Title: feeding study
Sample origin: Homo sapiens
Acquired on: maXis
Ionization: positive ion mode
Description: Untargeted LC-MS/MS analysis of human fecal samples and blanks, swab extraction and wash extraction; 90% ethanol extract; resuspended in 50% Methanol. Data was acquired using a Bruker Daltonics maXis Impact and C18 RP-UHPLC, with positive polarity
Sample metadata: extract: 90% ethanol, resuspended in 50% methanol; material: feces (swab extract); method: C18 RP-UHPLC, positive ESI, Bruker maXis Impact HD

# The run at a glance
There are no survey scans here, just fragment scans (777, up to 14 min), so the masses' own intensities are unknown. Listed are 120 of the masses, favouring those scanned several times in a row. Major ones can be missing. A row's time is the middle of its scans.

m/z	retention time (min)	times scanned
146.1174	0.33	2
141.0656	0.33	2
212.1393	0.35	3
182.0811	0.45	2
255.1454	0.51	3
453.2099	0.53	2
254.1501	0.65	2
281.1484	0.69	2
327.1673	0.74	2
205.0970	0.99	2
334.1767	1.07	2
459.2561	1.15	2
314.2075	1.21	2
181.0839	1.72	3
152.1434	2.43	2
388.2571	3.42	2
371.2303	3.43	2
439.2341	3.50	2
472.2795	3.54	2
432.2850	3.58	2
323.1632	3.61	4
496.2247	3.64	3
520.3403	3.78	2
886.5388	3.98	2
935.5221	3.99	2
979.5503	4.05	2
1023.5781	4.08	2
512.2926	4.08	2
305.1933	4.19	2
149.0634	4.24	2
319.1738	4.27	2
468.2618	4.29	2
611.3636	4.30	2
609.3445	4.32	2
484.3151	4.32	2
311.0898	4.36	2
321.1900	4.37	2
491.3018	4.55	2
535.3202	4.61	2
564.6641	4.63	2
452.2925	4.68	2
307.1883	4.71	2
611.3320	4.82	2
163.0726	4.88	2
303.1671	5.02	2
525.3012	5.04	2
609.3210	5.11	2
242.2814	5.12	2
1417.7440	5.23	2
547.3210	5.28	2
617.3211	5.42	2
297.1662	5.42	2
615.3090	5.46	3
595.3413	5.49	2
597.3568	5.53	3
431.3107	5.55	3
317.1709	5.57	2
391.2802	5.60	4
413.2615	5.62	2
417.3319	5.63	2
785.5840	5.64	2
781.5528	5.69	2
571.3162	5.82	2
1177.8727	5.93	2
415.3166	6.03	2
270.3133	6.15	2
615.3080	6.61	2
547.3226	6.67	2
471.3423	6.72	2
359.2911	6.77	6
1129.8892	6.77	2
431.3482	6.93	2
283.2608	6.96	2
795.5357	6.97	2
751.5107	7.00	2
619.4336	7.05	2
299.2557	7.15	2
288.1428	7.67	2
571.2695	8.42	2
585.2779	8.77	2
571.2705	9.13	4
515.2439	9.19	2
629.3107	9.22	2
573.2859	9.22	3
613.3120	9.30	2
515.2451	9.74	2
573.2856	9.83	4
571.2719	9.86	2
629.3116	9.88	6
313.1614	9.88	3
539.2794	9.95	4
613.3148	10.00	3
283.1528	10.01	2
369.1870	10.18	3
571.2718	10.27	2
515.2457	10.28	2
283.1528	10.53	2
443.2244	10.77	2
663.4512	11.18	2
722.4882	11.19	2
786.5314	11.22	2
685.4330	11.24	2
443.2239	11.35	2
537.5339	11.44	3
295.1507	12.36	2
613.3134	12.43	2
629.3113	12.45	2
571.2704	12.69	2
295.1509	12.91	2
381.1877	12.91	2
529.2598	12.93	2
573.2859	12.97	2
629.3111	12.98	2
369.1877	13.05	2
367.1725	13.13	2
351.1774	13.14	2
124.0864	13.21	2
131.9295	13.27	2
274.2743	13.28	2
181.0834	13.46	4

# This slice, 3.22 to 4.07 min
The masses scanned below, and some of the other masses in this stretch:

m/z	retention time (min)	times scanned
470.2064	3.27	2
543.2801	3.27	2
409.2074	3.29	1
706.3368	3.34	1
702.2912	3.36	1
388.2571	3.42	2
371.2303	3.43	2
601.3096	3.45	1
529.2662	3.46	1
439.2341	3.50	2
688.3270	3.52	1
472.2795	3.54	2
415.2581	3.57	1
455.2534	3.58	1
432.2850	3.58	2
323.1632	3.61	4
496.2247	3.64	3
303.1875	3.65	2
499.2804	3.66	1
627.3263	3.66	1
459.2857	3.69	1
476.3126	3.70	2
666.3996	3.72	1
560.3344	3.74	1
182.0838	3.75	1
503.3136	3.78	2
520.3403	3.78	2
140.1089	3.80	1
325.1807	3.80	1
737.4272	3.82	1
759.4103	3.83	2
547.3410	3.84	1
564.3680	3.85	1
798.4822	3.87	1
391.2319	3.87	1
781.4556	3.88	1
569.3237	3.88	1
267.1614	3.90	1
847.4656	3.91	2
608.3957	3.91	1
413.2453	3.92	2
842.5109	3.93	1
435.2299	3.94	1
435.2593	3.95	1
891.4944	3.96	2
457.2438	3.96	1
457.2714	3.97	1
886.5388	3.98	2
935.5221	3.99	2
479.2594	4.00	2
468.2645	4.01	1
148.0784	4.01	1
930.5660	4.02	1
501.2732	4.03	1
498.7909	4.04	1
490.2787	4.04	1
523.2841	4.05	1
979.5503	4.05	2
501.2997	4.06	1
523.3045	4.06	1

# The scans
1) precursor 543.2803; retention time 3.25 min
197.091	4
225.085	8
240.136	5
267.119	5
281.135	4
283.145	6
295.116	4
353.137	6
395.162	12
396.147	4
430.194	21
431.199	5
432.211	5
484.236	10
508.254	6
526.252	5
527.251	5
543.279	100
Neutral losses: NH3 to 526.252. Ranked ion formulas (unconfirmed): C28H39N4O7+, score 0.36.

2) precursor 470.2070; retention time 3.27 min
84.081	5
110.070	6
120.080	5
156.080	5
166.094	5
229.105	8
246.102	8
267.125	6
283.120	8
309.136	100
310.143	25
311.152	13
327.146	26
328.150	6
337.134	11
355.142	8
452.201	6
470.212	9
Low-mass fragments fit 84.081 C5H10N+. Ranked ion formulas (unconfirmed): C28H28N3O4+, score 0.09.

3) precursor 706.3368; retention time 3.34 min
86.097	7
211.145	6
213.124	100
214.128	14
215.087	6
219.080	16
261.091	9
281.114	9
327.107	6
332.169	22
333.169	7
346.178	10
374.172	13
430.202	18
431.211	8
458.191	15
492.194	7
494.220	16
Low-mass fragments fit 86.097 C5H12N+.

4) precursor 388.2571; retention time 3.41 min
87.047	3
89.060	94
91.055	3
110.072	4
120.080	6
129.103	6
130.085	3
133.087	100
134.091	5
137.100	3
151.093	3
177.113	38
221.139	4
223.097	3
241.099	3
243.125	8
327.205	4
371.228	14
Best structure, with high confidence: Octaethylene glycol, OCCOCCOCCOCCOCCOCCOCCOCCO (C16H34O9, [M+NH4]+). Likely class: Organooxygen compounds.
Peak formulas, by exact mass: m/z 89.060 C4H9O2+ | m/z 133.087 C6H13O3+ | m/z 177.113 C8H17O4+ | m/z 371.228 C16H35O9+
Possible structures for C16H34O9 [M+NH4]+ (probability): Octaethylene glycol, OCCOCCOCCOCCOCCOCCOCCOCCO, p=0.90 | not listed, p=0.10

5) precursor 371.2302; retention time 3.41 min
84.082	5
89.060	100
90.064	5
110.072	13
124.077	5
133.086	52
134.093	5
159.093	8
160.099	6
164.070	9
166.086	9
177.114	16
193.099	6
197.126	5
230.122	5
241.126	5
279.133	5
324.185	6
Appears at about the same time as scan 4, and together they fit one molecule, C16H34O9, as [M+NH4]+ there and [M+H]+ here. That would make the ion C16H35O9+.
Peak formulas, by exact mass: m/z 89.060 C4H9O2+ | m/z 133.086 C6H13O3+ | m/z 193.099 C15H13+ | m/z 241.126 C9H21O7+

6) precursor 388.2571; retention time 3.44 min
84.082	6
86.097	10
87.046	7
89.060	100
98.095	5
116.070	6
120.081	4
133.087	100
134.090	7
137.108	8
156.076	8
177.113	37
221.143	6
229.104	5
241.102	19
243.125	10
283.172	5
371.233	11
Likely Octaethylene glycol, OCCOCCOCCOCCOCCOCCOCCOCCO (C16H34O9, [M+NH4]+). Likely class: Organooxygen compounds.
Peak formulas, by exact mass: m/z 89.060 C4H9O2+ | m/z 133.087 C6H13O3+ | m/z 177.113 C8H17O4+ | m/z 283.172 C12H27O7+
Possible structures for C16H34O9 [M+NH4]+ (probability): Octaethylene glycol, OCCOCCOCCOCCOCCOCCOCCOCCO, p=0.89 | not listed, p=0.11

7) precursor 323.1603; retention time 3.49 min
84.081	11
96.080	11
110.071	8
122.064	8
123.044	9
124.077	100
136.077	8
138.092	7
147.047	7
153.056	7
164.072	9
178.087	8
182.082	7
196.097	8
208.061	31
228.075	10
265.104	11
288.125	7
The ion is C16H23N2O5+. This scan alone may not settle the call.
Peak formulas, by exact mass: m/z 84.081 C5H10N+ | m/z 96.080 C6H10N+ | m/z 123.044 C7H7O2+ | m/z 124.077 C7H10NO+ | m/z 136.077 C8H10NO+ | m/z 138.092 C8H12NO+ | m/z 178.087 C10H12NO2+ | m/z 182.082 C9H12NO3+ | m/z 196.097 C10H14NO3+ | m/z 208.061 C10H10NO4+ | m/z 265.104 C14H17O5+

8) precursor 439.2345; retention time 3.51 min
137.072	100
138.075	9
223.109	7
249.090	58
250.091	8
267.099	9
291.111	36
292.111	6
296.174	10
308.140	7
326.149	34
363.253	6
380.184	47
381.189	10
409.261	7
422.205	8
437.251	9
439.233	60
Ranked ion formulas (unconfirmed): C24H31N4O4+, score 0.63. The first would be C24H30N4O4 as [M+H]+. Under C24H31N4O4+: assigned product ions: 422.205 C24H28N3O4+, 380.184 C23H26NO4+, 326.149 C18H20N3O3+, 296.174 C18H22N3O+, 267.099 C17H15O3+, 249.090 C17H13O2+.

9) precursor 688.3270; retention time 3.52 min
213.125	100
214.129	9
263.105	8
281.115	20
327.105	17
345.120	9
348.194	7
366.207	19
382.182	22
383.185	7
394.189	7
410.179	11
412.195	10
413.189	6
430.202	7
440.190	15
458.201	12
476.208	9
No confident match or formula.

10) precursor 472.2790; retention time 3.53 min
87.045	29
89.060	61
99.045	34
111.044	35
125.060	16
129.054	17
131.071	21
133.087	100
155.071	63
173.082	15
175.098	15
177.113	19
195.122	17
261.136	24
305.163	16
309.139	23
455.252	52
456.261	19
The ion is C20H42NO11+.
Peak formulas, by exact mass: m/z 87.045 C4H7O2+ | m/z 89.060 C4H9O2+ | m/z 99.045 C5H7O2+ | m/z 111.044 C6H7O2+ | m/z 125.060 C7H9O2+ | m/z 129.054 C6H9O3+ | m/z 131.071 C6H11O3+ | m/z 133.087 C6H13O3+ | m/z 155.071 C8H11O3+ | m/z 173.082 C8H13O4+ | m/z 175.098 C8H15O4+ | m/z 177.113 C8H17O4+ | m/z 195.122 C8H19O5+

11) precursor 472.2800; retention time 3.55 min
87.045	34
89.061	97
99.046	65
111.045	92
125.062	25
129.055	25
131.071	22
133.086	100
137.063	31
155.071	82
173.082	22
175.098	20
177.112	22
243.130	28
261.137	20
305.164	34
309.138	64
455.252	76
The ion is C20H42NO11+.
Peak formulas, by exact mass: m/z 87.045 C4H7O2+ | m/z 89.061 C4H9O2+ | m/z 111.045 C6H7O2+ | m/z 129.055 C6H9O3+ | m/z 131.071 C6H11O3+ | m/z 133.086 C6H13O3+ | m/z 155.071 C8H11O3+ | m/z 177.112 C8H17O4+ | m/z 455.252 C20H39O11+

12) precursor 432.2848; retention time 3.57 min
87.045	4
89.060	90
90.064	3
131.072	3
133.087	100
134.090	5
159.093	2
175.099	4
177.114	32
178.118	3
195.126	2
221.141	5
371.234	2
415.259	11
The ion is C18H42NO10+. Likely class: Organooxygen compounds.
Peak formulas, by exact mass: m/z 89.060 C4H9O2+ | m/z 133.087 C6H13O3+

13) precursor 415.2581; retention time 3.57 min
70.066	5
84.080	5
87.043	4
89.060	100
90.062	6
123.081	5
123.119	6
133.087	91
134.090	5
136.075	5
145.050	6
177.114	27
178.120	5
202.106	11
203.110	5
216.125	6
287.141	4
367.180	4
Tentatively Nonaethylene glycol, OCCOCCOCCOCCOCCOCCOCCOCCOCCO (C18H38O10, [M+H]+). This scan alone may not settle the call.
Peak formulas, by exact mass: m/z 87.043 C4H7O2+ | m/z 89.060 C4H9O2+ | m/z 133.087 C6H13O3+ | m/z 145.050 C6H9O4+
Possible structures for C18H38O10 [M+H]+ (probability): Nonaethylene glycol, OCCOCCOCCOCCOCCOCCOCCOCCOCCO, p=0.69 | not listed, p=0.31

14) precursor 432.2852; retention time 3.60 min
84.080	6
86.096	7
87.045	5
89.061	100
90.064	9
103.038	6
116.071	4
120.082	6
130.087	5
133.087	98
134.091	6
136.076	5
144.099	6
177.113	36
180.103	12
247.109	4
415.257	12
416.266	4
Comes out with scan 13, and together they fit one molecule, C18H38O10, as [M+H]+ there and [M+NH4]+ here. Likely Nonaethylene glycol, OCCOCCOCCOCCOCCOCCOCCOCCOCCO (C18H38O10, [M+NH4]+). Likely class: Organooxygen compounds.
Peak formulas, by exact mass: m/z 87.045 C4H7O2+ | m/z 89.061 C4H9O2+ | m/z 103.038 C4H7O3+ | m/z 133.087 C6H13O3+ | m/z 177.113 C8H17O4+
Possible structures for C18H38O10 [M+NH4]+ (probability): Nonaethylene glycol, OCCOCCOCCOCCOCCOCCOCCOCCOCCO, p=0.83 | not listed, p=0.17

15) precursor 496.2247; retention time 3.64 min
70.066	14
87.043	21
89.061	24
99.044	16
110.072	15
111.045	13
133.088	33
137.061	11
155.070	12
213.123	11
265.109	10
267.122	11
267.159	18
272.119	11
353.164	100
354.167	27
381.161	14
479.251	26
Low-mass fragments fit 89.061 C4H9O2+, 87.043 C4H7O2+, 70.066 C4H8N+.

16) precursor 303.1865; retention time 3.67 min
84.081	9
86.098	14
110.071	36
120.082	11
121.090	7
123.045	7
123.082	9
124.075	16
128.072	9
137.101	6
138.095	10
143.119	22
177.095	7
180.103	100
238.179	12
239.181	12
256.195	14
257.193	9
Low-mass fragments fit 86.098 C5H12N+, 84.081 C5H10N+.

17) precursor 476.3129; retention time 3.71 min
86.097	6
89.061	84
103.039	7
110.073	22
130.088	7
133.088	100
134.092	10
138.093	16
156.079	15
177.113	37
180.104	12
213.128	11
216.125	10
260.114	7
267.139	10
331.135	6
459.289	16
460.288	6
Neutral losses: NH3 to 459.289. Low-mass fragments fit 89.061 C4H9O2+, 86.097 C5H12N+.

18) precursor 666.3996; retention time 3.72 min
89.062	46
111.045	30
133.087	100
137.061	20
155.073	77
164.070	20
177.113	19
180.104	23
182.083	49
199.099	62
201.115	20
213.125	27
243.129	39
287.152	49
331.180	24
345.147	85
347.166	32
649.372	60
Neutral losses: NH3 to 649.372. Low-mass fragments fit 111.045 C6H7O2+.

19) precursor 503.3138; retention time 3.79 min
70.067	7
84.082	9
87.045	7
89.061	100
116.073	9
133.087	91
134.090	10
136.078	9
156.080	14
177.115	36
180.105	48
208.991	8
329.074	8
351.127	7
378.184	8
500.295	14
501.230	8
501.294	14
Low-mass fragments fit 89.061 C4H9O2+, 87.045 C4H7O2+, 84.082 C5H10N+.

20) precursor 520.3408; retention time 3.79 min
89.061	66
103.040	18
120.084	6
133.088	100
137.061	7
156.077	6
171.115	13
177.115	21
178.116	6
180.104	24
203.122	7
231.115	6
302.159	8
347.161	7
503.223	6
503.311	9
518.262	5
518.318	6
Low-mass fragments fit 89.061 C4H9O2+. Ranked ion formulas (unconfirmed): C25H50N3O6S+, score 0.24.

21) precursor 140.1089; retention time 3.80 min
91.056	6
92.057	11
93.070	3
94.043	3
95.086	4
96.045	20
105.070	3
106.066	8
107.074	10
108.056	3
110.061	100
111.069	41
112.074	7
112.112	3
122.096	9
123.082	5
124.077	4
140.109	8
Low-mass fragments fit 110.061 C6H8NO+, 96.045 C5H6NO+.

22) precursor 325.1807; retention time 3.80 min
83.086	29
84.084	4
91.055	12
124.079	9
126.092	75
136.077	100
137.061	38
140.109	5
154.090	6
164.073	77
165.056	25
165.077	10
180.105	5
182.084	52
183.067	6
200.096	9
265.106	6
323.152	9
Low-mass fragments fit 126.092 C7H12NO+, 83.086 C6H11+.

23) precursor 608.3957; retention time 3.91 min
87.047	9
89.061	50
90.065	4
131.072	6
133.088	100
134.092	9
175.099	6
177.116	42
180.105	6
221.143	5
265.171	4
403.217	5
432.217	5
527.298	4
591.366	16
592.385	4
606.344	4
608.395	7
Neutral losses: NH3 to 591.366. Low-mass fragments fit 89.061 C4H9O2+.

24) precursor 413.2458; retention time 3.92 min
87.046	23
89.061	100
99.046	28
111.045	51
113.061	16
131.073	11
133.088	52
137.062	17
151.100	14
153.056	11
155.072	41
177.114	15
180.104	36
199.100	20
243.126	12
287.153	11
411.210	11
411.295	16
Low-mass fragments fit 113.061 C6H9O2+, 89.061 C4H9O2+.

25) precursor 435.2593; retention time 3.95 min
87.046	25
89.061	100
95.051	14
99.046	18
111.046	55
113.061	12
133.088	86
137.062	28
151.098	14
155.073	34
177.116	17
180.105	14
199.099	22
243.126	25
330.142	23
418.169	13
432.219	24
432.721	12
Unassigned.

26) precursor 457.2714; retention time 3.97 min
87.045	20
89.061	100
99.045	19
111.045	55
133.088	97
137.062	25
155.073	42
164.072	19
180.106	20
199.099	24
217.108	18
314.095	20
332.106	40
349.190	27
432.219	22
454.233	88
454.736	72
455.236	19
Low-mass fragments fit 99.045 C5H7O2+, 89.061 C4H9O2+, 87.045 C4H7O2+.

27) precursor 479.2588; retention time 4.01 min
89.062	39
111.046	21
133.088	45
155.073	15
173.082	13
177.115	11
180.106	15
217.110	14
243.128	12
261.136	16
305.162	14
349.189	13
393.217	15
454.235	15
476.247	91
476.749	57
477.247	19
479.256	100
No annotation.

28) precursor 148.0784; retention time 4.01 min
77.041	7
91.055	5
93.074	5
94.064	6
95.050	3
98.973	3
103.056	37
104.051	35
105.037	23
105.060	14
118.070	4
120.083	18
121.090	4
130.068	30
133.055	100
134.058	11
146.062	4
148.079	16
Ion C6H14NOS+, likely [M+H]+ of C6H13NOS; structure open.
Peak formulas, by exact mass: m/z 77.041 C3H9S+ | m/z 94.064 C6H8N+ | m/z 103.056 C5H11S+ | m/z 104.051 C4H10NS+ | m/z 105.037 C4H9OS+ | m/z 118.070 C5H12NS+ | m/z 120.083 C5H14NS+ | m/z 130.068 C6H12NS+ | m/z 148.079 C6H14NOS+ precursor

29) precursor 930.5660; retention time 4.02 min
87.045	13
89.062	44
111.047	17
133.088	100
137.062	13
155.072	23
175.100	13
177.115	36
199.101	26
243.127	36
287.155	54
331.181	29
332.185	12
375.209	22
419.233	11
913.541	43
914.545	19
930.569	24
Neutral losses: NH3 to 913.541. Low-mass fragments fit 87.045 C4H7O2+.

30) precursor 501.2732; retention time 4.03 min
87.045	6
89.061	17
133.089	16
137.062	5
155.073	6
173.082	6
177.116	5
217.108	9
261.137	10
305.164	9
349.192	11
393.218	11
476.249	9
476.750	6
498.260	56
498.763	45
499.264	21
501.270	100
Low-mass fragments fit 87.045 C4H7O2+.

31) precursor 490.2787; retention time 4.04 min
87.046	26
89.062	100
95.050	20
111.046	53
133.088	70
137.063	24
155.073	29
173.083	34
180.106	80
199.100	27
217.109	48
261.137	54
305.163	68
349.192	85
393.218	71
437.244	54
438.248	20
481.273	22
Low-mass fragments fit 95.050 C6H7O+.

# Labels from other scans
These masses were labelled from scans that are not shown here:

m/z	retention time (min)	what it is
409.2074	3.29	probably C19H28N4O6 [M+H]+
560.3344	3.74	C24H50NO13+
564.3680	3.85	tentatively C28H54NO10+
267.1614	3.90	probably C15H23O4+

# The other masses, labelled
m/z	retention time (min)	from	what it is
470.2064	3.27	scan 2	no label
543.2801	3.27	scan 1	no label
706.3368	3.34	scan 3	no label
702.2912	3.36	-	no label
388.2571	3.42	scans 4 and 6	Octaethylene glycol, C16H34O9 [M+NH4]+, usually a lab contaminant
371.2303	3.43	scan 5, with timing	probably [M+H]+ of the molecule that gives 388.2571 (Octaethylene glycol), usually a lab contaminant
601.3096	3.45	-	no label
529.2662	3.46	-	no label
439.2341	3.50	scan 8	no label
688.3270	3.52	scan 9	no label
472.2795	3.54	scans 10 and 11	C20H42NO11+
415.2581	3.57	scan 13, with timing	probably [M+H]+ of the molecule that gives 432.2850 (likely Nonaethylene glycol), usually a lab contaminant
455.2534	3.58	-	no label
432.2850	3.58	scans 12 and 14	likely Nonaethylene glycol, C18H38O10 [M+NH4]+, usually a lab contaminant
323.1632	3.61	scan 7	probably C16H23N2O5+
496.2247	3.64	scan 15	no label
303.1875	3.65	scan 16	no label
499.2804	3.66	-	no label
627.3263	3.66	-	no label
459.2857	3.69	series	likely an ethoxylated polymer, in a series 44.026 Da apart in neutral mass
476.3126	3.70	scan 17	no label
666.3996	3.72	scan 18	no label
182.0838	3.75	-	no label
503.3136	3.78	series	likely an ethoxylated polymer, in a series 44.026 Da apart in neutral mass
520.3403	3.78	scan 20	no label
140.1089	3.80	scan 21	no label
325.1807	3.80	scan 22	no label
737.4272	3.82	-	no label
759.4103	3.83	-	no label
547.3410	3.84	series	likely an ethoxylated polymer, in a series 44.026 Da apart in neutral mass
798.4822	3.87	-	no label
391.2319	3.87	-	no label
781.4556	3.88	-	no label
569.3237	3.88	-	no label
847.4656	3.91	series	likely an ethoxylated polymer, in a series 44.026 Da apart in neutral mass
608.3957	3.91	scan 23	no label
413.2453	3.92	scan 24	no label
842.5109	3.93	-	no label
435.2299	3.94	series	likely an ethoxylated polymer, in a series 44.026 Da apart in neutral mass
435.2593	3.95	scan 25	no label
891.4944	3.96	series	likely an ethoxylated polymer, in a series 44.026 Da apart in neutral mass
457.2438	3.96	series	likely an ethoxylated polymer, in a series 44.026 Da apart in neutral mass
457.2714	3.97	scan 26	no label
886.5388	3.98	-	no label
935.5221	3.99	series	likely an ethoxylated polymer, in a series 44.026 Da apart in neutral mass
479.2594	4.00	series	likely an ethoxylated polymer, in a series 44.026 Da apart in neutral mass
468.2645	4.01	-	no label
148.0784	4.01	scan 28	probably C6H13NOS [M+H]+
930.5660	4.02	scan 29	no label
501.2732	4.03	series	likely an ethoxylated polymer, in a series 44.026 Da apart in neutral mass
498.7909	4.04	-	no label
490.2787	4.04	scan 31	no label
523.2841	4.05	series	likely an ethoxylated polymer, in a series 44.026 Da apart in neutral mass
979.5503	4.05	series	likely an ethoxylated polymer, in a series 44.026 Da apart in neutral mass
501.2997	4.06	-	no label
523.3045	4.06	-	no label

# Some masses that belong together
- At 3.42 min, 2 masses probably come from one molecule, Octaethylene glycol (C16H34O9), usually a lab contaminant: 388.2571 [M+NH4]+ and 371.2303 [M+H]+.
- At 3.58 min, 2 masses probably come from one molecule, likely Nonaethylene glycol (C18H38O10), usually a lab contaminant: 432.2850 [M+NH4]+ and 415.2581 [M+H]+.